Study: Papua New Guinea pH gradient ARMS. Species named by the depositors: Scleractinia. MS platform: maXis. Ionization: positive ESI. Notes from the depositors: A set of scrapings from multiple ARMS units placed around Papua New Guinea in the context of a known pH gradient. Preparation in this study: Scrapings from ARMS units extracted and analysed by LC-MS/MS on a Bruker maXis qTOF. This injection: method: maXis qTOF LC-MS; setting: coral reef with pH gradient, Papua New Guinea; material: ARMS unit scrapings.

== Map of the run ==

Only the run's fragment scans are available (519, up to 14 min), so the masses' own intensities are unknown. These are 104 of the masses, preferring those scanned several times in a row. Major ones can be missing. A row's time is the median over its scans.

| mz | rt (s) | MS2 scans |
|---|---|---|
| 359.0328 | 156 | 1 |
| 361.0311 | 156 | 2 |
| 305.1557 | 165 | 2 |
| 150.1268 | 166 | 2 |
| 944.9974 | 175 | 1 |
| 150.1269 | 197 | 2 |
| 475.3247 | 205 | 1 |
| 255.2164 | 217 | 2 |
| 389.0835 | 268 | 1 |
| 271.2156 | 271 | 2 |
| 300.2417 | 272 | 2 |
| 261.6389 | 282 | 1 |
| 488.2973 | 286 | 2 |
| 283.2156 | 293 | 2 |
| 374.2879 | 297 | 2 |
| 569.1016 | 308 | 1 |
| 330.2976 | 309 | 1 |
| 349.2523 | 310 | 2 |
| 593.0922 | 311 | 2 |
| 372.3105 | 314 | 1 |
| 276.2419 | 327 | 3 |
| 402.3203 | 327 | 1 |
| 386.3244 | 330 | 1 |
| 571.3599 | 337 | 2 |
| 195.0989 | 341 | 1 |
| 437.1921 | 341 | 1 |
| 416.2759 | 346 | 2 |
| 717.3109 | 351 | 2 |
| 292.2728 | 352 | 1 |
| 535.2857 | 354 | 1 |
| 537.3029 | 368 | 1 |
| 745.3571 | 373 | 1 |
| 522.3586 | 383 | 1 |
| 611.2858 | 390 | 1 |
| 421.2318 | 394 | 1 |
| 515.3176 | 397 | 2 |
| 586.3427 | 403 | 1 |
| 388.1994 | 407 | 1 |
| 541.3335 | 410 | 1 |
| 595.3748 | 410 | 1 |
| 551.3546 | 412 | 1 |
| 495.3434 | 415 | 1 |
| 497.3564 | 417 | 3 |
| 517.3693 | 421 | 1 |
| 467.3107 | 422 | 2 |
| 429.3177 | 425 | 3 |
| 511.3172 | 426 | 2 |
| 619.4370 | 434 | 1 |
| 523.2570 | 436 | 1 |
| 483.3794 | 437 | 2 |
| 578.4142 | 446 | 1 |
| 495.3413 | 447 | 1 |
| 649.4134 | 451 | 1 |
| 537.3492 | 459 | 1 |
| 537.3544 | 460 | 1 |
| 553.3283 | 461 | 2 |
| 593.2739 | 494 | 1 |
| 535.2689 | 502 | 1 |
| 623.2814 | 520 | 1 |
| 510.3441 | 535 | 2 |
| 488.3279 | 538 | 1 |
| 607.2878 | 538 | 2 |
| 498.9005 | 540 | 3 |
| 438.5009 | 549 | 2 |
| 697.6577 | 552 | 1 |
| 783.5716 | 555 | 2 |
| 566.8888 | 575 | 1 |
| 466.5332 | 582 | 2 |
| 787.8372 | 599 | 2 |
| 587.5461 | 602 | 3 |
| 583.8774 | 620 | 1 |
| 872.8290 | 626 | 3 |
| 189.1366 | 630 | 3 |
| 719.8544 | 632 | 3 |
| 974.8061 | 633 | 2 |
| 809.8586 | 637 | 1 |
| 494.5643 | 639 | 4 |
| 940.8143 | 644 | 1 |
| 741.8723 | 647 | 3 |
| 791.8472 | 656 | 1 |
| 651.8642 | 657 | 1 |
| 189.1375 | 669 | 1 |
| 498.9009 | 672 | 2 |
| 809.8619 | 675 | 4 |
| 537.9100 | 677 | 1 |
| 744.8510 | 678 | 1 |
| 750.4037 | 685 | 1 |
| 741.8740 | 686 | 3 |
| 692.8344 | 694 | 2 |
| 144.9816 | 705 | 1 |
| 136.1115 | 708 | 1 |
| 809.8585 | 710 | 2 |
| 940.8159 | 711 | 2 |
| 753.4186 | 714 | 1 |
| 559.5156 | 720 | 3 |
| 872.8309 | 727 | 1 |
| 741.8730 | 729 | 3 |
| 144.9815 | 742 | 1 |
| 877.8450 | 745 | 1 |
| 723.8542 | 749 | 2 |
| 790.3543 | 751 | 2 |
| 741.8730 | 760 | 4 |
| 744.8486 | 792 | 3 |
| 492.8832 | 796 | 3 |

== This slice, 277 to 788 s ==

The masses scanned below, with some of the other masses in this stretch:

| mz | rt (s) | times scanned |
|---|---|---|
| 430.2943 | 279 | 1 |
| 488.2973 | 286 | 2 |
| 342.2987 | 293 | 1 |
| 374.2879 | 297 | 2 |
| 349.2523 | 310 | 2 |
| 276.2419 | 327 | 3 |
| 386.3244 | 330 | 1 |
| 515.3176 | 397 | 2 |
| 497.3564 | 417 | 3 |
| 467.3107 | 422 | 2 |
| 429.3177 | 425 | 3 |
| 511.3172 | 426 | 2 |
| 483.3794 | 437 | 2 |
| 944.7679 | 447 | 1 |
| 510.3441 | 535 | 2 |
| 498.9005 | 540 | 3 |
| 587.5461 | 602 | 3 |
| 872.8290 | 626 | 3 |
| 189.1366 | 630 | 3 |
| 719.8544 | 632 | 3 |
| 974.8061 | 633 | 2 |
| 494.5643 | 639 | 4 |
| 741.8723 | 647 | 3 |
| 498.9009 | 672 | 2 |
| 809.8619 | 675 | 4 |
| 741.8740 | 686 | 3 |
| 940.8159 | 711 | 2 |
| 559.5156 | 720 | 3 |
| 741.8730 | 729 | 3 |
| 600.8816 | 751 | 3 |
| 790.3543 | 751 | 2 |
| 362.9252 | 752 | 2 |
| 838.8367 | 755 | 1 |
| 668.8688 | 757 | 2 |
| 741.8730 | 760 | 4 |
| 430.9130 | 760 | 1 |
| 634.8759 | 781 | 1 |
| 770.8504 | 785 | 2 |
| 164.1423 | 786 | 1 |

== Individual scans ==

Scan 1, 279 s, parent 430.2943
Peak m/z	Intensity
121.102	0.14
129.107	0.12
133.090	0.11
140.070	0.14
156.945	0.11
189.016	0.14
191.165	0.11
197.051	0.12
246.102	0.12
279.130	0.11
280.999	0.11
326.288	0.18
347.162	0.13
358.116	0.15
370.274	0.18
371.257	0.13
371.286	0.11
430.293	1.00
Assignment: Tentative composition C26H40NO4+. This ion alone may not settle the call.

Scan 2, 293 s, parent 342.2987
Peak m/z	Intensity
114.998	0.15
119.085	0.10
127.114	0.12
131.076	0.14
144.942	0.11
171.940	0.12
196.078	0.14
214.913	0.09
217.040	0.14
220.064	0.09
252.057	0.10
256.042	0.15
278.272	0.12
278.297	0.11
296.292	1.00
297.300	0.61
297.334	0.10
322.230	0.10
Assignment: Tentative composition C20H40NO3+.
Fragment ions: m/z 296.292 C19H38NO+ (loss of CH2O2) | m/z 119.085 C9H11+

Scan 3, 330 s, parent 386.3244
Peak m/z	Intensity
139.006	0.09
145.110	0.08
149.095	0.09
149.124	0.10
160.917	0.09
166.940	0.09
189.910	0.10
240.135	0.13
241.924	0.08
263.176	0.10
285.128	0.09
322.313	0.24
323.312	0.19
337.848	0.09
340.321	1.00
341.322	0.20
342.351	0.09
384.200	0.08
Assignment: Tentative composition C22H44NO4+. Likely class: Carboxylic acids and derivatives.
Fragment ions: m/z 340.321 C21H42NO2+ (loss of CH2O2) | m/z 322.313 C21H40NO+ (loss of CH2O2 + H2O) | m/z 149.095 C10H13O+

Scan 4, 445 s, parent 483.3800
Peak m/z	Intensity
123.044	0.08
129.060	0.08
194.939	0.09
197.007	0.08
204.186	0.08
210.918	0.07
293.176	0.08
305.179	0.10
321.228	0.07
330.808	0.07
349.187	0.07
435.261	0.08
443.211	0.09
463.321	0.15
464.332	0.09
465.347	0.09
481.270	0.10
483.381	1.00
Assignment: Tentative composition C32H51O3+. Possibly formed in the source.

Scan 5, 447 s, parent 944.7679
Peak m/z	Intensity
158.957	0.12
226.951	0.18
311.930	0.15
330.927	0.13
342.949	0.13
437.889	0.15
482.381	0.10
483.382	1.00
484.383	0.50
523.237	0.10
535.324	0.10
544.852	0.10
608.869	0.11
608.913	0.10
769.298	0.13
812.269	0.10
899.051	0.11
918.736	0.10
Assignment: Tentative composition C61H102NO6+.

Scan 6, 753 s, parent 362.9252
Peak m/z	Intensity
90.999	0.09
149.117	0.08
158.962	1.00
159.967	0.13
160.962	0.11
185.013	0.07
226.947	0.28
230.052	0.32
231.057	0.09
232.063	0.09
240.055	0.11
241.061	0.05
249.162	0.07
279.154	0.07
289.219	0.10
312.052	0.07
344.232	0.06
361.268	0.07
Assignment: Likely salt cluster ion. This scan alone may not settle the call.

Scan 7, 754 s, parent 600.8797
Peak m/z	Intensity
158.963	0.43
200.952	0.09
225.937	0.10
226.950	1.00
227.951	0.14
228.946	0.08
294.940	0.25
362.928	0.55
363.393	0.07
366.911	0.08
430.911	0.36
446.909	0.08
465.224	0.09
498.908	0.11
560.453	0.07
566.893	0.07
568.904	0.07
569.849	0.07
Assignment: Likely inorganic or metal-containing ion.

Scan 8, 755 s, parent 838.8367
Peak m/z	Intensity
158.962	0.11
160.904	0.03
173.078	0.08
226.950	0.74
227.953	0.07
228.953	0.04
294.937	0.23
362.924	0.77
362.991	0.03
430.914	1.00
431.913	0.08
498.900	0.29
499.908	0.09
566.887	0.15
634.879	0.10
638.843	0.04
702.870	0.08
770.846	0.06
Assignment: Likely salt cluster ion.

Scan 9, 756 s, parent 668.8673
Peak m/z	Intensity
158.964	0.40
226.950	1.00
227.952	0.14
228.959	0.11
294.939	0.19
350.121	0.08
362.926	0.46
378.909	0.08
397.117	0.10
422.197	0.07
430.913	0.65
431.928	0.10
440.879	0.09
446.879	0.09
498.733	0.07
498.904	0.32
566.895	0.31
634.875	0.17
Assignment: Likely inorganic or metal-containing ion.

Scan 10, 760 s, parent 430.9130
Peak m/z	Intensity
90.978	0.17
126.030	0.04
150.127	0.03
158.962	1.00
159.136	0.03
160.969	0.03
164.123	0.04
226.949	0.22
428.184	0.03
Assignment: Likely salt cluster ion.

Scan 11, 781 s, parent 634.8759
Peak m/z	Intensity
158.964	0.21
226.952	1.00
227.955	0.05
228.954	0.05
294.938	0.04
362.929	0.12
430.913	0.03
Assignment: Likely salt cluster ion.

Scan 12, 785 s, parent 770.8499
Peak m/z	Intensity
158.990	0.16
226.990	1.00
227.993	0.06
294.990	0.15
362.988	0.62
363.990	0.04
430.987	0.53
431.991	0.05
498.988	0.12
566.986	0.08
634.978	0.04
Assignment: Likely salt cluster ion. This scan alone may not settle the call.

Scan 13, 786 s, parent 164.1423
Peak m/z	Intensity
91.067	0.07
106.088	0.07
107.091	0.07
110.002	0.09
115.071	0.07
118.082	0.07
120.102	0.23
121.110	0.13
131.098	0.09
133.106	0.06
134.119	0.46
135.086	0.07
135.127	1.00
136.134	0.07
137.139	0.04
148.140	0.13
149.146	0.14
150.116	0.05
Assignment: Tentative composition C11H18N+. This scan alone may not settle the call. Much of the strong signal is not assigned to this ion.

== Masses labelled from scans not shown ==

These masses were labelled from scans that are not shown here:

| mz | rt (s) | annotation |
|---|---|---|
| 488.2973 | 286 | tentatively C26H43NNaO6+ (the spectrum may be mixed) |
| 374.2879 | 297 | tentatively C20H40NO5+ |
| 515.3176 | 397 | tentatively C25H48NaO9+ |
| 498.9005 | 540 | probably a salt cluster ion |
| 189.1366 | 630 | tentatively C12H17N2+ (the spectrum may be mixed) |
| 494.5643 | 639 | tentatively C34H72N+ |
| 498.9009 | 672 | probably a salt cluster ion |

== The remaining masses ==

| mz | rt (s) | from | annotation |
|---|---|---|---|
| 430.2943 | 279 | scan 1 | tentatively C26H40NO4+ |
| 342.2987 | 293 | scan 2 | tentatively C20H40NO3+ |
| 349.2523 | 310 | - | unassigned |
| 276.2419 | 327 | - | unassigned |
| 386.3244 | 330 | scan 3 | tentatively C22H44NO4+ |
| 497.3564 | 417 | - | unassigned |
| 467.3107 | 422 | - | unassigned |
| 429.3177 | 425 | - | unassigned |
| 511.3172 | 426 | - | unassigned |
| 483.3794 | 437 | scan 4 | tentatively C32H51O3+ |
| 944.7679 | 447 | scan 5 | tentatively C61H102NO6+ |
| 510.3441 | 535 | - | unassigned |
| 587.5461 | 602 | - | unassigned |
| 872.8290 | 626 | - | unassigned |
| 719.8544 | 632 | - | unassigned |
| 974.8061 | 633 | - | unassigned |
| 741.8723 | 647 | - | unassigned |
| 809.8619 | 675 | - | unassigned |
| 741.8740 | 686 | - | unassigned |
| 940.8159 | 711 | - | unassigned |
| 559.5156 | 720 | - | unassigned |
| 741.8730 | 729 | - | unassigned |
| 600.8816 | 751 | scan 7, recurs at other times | probably an inorganic or metal-containing ion (perhaps background, or a peak's tail) |
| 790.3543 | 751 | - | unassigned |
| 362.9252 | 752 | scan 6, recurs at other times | probably a salt cluster ion (perhaps background, or a peak's tail) |
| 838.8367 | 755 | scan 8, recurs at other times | probably a salt cluster ion (perhaps background, or a peak's tail) |
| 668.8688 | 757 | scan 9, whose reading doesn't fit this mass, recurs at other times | unassigned (perhaps background, or a peak's tail) |
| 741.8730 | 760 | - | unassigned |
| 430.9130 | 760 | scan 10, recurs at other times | probably a salt cluster ion (perhaps background, or a peak's tail) |
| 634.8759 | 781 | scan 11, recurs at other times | probably a salt cluster ion (perhaps background, or a peak's tail) |
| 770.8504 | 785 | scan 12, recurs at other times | probably a salt cluster ion (perhaps background, or a peak's tail) |
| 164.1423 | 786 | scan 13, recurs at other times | tentatively C11H18N+ (the spectrum may be mixed) (perhaps background, or a peak's tail) |